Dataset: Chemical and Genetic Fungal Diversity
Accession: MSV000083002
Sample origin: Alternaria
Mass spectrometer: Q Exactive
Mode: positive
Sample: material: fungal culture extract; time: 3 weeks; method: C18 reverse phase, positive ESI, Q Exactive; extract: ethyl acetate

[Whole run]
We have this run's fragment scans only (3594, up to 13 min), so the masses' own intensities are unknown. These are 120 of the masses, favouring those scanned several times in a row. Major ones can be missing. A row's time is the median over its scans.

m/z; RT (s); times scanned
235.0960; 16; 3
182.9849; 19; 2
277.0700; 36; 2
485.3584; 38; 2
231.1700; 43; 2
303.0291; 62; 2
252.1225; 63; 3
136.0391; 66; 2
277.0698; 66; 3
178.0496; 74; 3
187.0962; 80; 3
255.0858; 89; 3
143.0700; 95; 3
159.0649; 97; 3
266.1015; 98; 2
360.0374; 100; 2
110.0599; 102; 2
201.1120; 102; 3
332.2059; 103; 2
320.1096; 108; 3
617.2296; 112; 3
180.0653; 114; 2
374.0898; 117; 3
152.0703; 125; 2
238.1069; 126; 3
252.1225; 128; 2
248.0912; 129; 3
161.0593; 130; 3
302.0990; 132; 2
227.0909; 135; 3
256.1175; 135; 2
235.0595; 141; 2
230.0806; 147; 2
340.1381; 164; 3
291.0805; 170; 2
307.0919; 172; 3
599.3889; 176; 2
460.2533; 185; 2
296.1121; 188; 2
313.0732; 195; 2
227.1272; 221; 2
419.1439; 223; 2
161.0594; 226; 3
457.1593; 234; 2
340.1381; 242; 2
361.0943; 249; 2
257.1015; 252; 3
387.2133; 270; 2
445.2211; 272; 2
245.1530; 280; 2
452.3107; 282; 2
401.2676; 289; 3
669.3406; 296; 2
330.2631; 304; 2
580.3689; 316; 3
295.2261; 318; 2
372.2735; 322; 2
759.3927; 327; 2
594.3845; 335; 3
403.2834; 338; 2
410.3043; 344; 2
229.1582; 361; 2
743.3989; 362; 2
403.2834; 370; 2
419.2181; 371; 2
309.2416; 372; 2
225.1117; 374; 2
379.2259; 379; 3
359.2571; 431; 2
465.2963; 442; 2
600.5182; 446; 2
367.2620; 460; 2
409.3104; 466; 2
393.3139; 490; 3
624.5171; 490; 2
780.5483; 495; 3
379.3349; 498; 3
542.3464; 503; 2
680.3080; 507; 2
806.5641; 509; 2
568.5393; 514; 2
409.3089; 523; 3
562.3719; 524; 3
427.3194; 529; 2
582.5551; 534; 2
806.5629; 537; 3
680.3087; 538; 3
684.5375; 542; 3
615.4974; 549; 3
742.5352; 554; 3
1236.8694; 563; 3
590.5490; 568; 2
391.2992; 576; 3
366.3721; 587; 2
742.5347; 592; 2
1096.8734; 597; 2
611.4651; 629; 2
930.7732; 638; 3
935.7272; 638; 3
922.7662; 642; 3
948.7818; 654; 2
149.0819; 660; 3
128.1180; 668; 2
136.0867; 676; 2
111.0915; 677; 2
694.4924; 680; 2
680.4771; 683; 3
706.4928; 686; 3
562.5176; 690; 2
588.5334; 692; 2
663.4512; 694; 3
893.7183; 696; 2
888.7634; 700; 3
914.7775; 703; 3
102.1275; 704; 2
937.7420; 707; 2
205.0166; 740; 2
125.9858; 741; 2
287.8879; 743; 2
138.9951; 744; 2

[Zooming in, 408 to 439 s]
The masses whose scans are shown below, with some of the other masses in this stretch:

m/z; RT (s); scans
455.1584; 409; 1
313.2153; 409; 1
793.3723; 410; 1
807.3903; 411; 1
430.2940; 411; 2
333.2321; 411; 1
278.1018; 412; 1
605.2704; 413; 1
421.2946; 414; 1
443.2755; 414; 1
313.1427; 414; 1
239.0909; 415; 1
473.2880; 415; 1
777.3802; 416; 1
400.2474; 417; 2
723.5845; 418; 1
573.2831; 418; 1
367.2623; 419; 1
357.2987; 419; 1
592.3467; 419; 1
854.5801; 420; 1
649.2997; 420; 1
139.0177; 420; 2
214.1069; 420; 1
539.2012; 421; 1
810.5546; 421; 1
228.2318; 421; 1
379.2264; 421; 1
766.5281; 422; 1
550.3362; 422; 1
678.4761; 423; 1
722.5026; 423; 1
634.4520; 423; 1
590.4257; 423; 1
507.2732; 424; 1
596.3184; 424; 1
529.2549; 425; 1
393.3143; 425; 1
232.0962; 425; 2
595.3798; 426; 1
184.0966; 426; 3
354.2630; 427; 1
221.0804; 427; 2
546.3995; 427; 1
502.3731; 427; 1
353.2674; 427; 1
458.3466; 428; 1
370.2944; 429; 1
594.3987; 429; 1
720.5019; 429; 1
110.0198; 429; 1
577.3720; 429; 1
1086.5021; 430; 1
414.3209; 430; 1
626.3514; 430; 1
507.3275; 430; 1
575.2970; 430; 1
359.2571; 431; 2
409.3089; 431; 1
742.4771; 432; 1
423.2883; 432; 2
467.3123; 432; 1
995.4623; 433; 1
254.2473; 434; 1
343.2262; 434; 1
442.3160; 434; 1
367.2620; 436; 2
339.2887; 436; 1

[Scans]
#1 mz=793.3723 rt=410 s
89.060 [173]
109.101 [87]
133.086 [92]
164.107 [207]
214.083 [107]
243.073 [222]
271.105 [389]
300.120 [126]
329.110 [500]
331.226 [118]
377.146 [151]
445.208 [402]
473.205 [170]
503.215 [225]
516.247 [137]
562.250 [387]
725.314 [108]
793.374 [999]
Small ions: 164.107 C10H14NO+, 133.086 C6H13O3+, 109.101 C8H13+, 89.060 C4H9O2+.

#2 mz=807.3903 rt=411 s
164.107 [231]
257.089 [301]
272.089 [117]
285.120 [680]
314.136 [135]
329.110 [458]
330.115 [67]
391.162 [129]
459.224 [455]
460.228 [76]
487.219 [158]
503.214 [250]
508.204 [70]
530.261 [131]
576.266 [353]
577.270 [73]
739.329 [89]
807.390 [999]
Neutral losses: C5H8 to 739.329. Small ions: 164.107 C10H14NO+.

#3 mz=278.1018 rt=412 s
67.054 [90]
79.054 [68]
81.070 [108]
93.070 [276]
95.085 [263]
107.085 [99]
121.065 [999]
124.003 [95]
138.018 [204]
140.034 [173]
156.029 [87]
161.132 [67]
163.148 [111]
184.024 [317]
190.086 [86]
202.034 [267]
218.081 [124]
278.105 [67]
Neutral losses: C2H4O2 to 218.081. Peaks explained: 184.024 C7H6NO5+, 140.034 C6H6NO3+, 138.018 C6H4NO3+, 121.065 C8H9O+, 95.085 C7H11+, 93.070 C7H9+. [M+H]+ of C14H15NO5, probably MCA17-1, CC=CC=CC=CC(O)=C1C(=O)NC(CC(=O)O)C1=O.
Ranked candidates for C14H15NO5 [M+H]+:
- 0.73 MCA17-1, CC=CC=CC=CC(O)=C1C(=O)NC(CC(=O)O)C1=O
- 0.27 something else

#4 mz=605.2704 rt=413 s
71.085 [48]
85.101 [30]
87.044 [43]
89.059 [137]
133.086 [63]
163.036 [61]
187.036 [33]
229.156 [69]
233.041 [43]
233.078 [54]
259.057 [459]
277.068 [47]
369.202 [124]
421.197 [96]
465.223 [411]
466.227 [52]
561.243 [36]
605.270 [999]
Fragments: 465.223 C26H34NaO6+, 259.057 C12H12NaO5+. C33H42NaO9+; most likely C33H42O9 as [M+Na]+. No structure assigned.

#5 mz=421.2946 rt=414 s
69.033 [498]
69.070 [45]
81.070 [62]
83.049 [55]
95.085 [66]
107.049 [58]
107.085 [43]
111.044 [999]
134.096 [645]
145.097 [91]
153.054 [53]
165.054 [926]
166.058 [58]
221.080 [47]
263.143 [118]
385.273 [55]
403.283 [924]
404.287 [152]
Neutral losses: H2O to 403.283. Assigned product ions: 165.054 C9H9O3+, 111.044 C6H7O2+. Tentative composition C25H41O5+.

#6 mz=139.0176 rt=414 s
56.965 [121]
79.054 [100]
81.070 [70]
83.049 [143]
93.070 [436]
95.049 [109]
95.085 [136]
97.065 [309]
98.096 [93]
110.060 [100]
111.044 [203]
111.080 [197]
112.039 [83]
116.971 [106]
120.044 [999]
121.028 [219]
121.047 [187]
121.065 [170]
Probably not a sample metabolite as such: calcium adduct ion, CaC4H7N2O+. This scan alone may not settle the call.

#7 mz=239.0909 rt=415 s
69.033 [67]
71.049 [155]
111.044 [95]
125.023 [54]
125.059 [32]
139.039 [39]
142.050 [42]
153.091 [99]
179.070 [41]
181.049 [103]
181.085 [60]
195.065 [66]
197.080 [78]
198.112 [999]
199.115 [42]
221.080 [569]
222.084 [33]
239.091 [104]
Neutral losses: H2O to 221.080. Assigned product ions: 221.080 C12H13O4+, 197.080 C10H13O4+, 181.049 C9H9O4+, 153.091 C9H13O2+, 111.044 C6H7O2+, 71.049 C4H7O+. C12H15O5+; most likely C12H14O5 as [M+H]+. No structure assigned. Some main peaks are unassigned, so the spectrum may be mixed.

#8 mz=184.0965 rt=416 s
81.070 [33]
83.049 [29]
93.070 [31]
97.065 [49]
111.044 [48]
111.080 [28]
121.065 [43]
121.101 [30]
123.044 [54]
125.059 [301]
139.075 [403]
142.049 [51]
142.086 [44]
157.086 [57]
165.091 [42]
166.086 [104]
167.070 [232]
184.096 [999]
Fragment formulas: 167.070 C9H11O3+, 166.086 C9H12NO2+, 157.086 C8H13O3+, 139.075 C8H11O2+, 125.059 C7H9O2+, 123.044 C7H7O2+. C9H14NO3+; most likely C9H13NO3 as [M+H]+. No structure assigned.
Ranked candidates for C9H13NO3 [M+H]+:
- 0.15 3-Aipta, CC(=O)C1=C(O)C(C(C)C)NC1=O
- 0.85 something else

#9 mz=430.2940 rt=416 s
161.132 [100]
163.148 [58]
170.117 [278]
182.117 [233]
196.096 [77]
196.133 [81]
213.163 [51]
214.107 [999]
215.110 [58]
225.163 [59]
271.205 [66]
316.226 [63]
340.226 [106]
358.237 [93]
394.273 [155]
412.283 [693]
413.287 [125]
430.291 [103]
Assigned product ions: 412.283 C26H38NO3+, 214.107 C10H16NO4+, 170.117 C9H16NO2+. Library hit: CCC(C)c1c(O)c(C(=O)C2C3C(C)CC(C)CC3C=CC2C2(C)OC2C)c(O)n1C; C26H39NO4; [M+H]+.

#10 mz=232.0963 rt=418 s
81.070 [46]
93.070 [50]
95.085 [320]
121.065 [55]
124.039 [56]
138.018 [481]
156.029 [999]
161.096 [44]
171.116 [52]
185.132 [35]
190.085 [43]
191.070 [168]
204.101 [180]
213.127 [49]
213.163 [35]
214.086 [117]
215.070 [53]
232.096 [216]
Neutral losses: H2O to 214.086, CO to 204.101. Assigned product ions: 214.086 C13H12NO2+, 204.101 C12H14NO2+, 191.070 C11H11O3+, 138.018 C6H4NO3+, 124.039 C6H6NO2+, 95.085 C7H11+. Tentative composition C13H14NO3+.
Ranked candidates for C13H13NO3 [M+H]+:
- 0.13 C=C1NC(=O)C(C(=O)C=CC=CC=CC)=C1O (in silico)
- 0.87 something else

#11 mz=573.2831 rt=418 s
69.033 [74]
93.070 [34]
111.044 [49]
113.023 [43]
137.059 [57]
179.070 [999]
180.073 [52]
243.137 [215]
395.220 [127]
Formula candidates: C35H41O7+ 0.79. Under C35H41O7+: assigned product ions: 395.220 C25H31O4+, 243.137 C16H19O2+, 179.070 C10H11O3+.

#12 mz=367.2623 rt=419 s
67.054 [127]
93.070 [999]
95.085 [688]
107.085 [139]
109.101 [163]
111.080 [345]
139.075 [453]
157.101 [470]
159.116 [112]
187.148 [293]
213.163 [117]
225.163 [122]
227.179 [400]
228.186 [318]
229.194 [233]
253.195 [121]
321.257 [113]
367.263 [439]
Assigned ions: 157.101 C12H13+, 139.075 C8H11O2+, 95.085 C7H11+, 93.070 C7H9+. Ion formula C25H35O2+; adduct and structure open.

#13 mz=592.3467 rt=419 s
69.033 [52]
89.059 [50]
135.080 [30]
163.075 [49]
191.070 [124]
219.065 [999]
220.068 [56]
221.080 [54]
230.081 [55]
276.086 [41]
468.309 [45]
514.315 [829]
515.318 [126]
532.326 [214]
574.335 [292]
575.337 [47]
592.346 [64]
Neutral losses: H2O to 574.335, C2H4O2 to 532.326. Assigned product ions: 574.335 C32H48NO8+, 514.315 C30H44NO6+, 219.065 C12H11O4+. Tentative composition C32H50NO9+.

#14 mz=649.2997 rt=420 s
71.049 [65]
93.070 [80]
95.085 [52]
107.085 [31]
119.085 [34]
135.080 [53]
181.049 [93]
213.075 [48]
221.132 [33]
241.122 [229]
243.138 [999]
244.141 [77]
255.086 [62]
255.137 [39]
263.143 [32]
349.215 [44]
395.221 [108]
Formula candidates: C37H45O10+ 0.64. Top candidate: [M+H]+ of C37H44O10. Under C37H45O10+: fragments: 395.221 C25H31O4+, 243.138 C16H19O2+, 241.122 C16H17O2+, 181.049 C9H9O4+.

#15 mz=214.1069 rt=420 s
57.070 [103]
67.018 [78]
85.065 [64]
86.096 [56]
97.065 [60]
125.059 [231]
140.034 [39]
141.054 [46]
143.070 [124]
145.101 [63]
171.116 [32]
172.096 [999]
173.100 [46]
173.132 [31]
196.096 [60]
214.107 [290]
Fragment formulas: 172.096 C8H14NO3+, 143.070 C7H11O3+, 125.059 C7H9O2+, 57.070 C4H9+. Ion formula C10H16NO4+; adduct and structure open.

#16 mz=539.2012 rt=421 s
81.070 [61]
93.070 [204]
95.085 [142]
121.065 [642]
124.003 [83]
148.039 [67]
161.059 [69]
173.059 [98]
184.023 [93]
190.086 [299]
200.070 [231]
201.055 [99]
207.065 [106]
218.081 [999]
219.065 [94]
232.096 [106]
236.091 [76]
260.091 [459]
Small ions: 121.065 C8H9O+, 95.085 C7H11+, 93.070 C7H9+, 81.070 C6H9+. Formula candidates: C28H31N2O9+ 0.44.

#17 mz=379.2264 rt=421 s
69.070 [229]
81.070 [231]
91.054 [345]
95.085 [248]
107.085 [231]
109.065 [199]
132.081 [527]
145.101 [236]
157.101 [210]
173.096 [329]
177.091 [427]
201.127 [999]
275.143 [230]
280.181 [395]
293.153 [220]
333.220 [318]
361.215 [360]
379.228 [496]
Ion formula C25H31O3+; adduct and structure open.

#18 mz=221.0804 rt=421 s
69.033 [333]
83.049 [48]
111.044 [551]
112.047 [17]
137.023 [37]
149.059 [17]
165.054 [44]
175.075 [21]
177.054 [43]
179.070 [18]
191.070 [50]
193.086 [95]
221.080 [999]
Assigned ions: 111.044 C6H7O2+, 69.033 C4H5O+. Ion formula C12H13O4+; adduct and structure open.

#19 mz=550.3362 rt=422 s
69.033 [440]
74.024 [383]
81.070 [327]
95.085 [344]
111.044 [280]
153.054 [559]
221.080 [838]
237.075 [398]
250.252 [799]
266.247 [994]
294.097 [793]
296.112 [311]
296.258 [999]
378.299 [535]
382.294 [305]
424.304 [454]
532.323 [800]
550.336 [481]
Peaks explained: 296.258 C18H34NO2+, 266.247 C17H32NO+. Ion formula C30H48NO8+; adduct and structure open.

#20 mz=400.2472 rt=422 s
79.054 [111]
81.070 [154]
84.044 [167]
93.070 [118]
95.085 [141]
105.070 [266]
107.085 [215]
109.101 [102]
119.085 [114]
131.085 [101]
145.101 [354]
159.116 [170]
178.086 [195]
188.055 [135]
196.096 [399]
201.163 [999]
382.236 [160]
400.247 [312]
Assigned ions: 201.163 C15H21+, 196.096 C10H14NO3+, 145.101 C11H13+, 105.070 C8H9+. [M+H]+ of Altersetin (C24H33NO4); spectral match. CC=CC=CC1C=CC2CC(C)CCC2C1(C)C(O)=C1C(=O)C(C(C)O)N=C1O Alternative with the same formula: CC=CC=CC1C=CC2CC(C)CCC2C1(C)C(=O)c1c(O)[nH]c(C(C)O)c1O. Class: Organoheterocyclic compounds > Pyrrolines.

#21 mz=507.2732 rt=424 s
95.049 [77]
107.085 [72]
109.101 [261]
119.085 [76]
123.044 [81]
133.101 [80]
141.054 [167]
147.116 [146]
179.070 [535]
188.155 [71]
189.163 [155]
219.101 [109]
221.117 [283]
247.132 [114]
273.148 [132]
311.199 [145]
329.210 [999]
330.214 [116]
Tentative composition C31H39O6+. This ion alone may not settle the call.

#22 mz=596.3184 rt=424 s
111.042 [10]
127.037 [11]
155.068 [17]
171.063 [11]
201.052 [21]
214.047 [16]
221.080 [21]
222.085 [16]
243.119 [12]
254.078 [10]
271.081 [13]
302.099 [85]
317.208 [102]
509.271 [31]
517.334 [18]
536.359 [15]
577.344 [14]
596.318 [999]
Not annotated.

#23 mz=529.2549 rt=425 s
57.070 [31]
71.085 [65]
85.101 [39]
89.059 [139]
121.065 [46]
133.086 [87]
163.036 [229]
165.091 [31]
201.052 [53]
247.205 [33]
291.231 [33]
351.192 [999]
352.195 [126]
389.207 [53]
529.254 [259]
Peaks explained: 389.207 C24H30NaO3+, 351.192 C21H28NaO3+, 201.052 C10H10NaO3+, 163.036 C7H8NaO3+, 121.065 C8H9O+, 71.085 C5H11+. Tentative composition C31H38NaO6+.

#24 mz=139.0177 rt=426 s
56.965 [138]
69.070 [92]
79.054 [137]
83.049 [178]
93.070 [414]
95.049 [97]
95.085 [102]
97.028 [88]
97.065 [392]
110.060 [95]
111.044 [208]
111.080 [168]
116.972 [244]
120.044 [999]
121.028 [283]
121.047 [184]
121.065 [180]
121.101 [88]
No annotation.

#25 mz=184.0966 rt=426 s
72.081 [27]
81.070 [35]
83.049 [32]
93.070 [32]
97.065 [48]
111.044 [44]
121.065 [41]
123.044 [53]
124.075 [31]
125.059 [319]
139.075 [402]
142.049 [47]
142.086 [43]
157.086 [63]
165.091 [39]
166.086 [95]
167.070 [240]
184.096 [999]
Assigned product ions: 139.075 C8H11O2+, 125.059 C7H9O2+. C9H14NO3+; most likely C9H13NO3 as [M+H]+. No structure assigned.
Ranked candidates for C9H13NO3 [M+H]+:
- 0.15 3-Aipta, CC(=O)C1=C(O)C(C(C)C)NC1=O
- 0.85 something else

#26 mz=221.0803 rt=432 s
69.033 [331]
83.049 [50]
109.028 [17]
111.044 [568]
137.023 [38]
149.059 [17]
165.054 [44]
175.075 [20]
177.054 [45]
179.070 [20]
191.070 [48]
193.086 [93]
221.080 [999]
Fragments: 193.086 C11H13O3+, 191.070 C11H11O3+, 177.054 C10H9O3+, 111.044 C6H7O2+, 83.049 C5H7O+, 69.033 C4H5O+. Ion formula C12H13O4+; adduct and structure open.

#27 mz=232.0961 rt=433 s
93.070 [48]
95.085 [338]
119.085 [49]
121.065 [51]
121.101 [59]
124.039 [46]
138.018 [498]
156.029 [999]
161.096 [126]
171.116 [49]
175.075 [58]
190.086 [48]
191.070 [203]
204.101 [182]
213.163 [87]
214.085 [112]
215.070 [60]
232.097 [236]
Neutral losses: H2O to 214.085, CO to 204.101. Fragment formulas: 214.085 C13H12NO2+, 204.101 C12H14NO2+, 191.070 C11H11O3+, 161.096 C11H13O+, 138.018 C6H4NO3+, 95.085 C7H11+. Tentative composition C13H14NO3+.
Ranked candidates for C13H13NO3 [M+H]+:
- 0.13 C=C1NC(=O)C(C(=O)C=CC=CC=CC)=C1O (in silico)
- 0.87 something else

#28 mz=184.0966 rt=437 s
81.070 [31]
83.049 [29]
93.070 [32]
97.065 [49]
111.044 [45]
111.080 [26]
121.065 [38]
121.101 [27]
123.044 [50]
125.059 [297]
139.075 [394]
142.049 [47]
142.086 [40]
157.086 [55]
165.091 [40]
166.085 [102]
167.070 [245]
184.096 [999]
Peaks explained: 167.070 C9H11O3+, 166.085 C9H12NO2+, 139.075 C8H11O2+, 125.059 C7H9O2+. C9H14NO3+; most likely C9H13NO3 as [M+H]+. No structure assigned.
Ranked candidates for C9H13NO3 [M+H]+:
- 0.15 3-Aipta, CC(=O)C1=C(O)C(C(C)C)NC1=O
- 0.85 something else

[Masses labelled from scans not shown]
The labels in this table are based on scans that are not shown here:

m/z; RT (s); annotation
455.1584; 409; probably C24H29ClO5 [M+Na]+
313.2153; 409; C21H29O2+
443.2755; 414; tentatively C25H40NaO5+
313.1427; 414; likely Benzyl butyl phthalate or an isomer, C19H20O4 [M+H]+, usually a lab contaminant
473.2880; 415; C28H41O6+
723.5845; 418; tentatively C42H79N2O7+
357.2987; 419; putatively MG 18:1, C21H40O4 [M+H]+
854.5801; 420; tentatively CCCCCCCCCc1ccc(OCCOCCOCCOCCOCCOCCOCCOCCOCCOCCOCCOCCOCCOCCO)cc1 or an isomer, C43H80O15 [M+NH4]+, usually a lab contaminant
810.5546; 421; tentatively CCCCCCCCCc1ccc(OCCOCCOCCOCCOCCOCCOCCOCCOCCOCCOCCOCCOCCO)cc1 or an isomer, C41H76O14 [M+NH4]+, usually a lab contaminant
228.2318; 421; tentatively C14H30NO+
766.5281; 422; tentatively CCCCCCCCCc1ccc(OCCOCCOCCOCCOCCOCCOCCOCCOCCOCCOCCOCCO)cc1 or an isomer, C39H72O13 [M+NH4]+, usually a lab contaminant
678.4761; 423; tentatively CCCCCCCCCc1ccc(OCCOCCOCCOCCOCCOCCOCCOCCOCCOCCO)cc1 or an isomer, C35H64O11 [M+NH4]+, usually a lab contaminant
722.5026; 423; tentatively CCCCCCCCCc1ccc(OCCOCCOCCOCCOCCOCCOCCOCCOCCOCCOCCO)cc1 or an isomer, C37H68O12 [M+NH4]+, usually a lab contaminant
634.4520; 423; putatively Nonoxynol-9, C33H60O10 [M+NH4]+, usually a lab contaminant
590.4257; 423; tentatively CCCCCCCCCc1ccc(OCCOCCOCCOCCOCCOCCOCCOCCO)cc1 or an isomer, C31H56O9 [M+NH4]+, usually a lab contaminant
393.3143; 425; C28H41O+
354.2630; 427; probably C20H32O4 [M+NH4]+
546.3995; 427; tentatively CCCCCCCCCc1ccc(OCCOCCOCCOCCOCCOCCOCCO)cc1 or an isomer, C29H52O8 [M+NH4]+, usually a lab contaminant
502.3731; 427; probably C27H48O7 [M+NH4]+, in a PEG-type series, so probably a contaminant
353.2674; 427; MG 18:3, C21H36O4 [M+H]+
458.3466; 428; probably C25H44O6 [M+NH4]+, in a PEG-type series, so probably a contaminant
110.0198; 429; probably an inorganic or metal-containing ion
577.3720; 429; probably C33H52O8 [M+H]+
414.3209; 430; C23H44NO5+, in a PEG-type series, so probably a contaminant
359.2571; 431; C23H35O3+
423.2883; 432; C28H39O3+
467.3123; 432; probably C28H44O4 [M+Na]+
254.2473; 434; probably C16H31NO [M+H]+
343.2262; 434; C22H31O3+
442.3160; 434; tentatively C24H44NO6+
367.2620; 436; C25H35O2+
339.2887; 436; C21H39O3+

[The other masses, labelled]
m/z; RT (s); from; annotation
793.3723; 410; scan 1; no label
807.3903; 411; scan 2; no label
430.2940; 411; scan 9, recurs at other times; putatively CCC(C)c1c(O)c(C(=O)C2C3C(C)CC(C)CC3C=CC2C2(C)OC2C)c(O)n1C, C26H39NO4 [M+H]+ (perhaps background, or a peak's tail)
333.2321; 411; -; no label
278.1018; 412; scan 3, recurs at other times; likely MCA17-1, C14H15NO5 [M+H]+ (perhaps background, or a peak's tail)
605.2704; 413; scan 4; probably C33H42O9 [M+Na]+
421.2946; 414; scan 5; tentatively C25H41O5+
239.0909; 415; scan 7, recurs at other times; probably C12H14O5 [M+H]+ (the spectrum may be mixed) (perhaps background, or a peak's tail)
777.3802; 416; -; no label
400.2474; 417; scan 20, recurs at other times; putatively Altersetin or an isomer, C24H33NO4 [M+H]+ (perhaps background, or a peak's tail)
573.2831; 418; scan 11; no label
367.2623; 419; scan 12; C25H35O2+
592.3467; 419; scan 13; tentatively C32H50NO9+
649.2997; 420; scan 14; no label
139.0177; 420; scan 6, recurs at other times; probably a calcium adduct ion (perhaps background, or a peak's tail)
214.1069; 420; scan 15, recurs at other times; C10H16NO4+ (perhaps background, or a peak's tail)
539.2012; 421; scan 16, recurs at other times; no label (perhaps background, or a peak's tail)
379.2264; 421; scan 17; C25H31O3+
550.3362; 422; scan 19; C30H48NO8+
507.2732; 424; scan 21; tentatively C31H39O6+
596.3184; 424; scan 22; no label
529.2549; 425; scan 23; tentatively C31H38NaO6+
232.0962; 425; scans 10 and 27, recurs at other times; tentatively C13H14NO3+ (perhaps background, or a peak's tail)
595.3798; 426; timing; probably [M+Na]+ of the molecule that gives 590.4257 (tentatively CCCCCCCCCc1ccc(OCCOCCOCCOCCOCCOCCOCCOCCO)cc1 or an isomer), usually a lab contaminant
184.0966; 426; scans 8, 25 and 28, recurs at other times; probably C9H13NO3 [M+H]+ (perhaps background, or a peak's tail)
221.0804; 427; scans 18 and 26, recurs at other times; C12H13O4+ (perhaps background, or a peak's tail)
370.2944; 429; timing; probably [M+NH4]+ of the molecule that gives 353.2674 (MG 18:3)
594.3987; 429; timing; probably [M+NH4]+ of the molecule that gives 577.3720 (C33H52O8)
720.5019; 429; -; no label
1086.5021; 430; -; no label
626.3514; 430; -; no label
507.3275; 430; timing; probably [M+Na]+ of the molecule that gives 502.3731 (C27H48O7), in a PEG-type series, so probably a contaminant
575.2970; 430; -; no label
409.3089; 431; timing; probably [M+H-2H2O]+ of the molecule that gives 467.3123 (C28H44O4)
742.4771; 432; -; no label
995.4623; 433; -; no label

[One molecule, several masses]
- At 423 s, 2 masses probably come from one molecule, tentatively CCCCCCCCCc1ccc(OCCOCCOCCOCCOCCOCCOCCOCCO)cc1 or an isomer (C31H56O9), usually a lab contaminant: 590.4257 [M+NH4]+ and 595.3798 [M+Na]+.
- At 427 s, 2 masses probably come from one molecule, C27H48O7, in a PEG-type series, so probably a contaminant: 502.3731 [M+NH4]+ and 507.3275 [M+Na]+.
- At 427 s, 2 masses probably come from one molecule, MG 18:3 (C21H36O4): 353.2674 [M+H]+ and 370.2944 [M+NH4]+.
- At 429 s, 2 masses probably come from one molecule, C33H52O8: 577.3720 [M+H]+ and 594.3987 [M+NH4]+.
- At 432 s, 2 masses probably come from one molecule, C28H44O4: 467.3123 [M+Na]+ and 409.3089 [M+H-2H2O]+.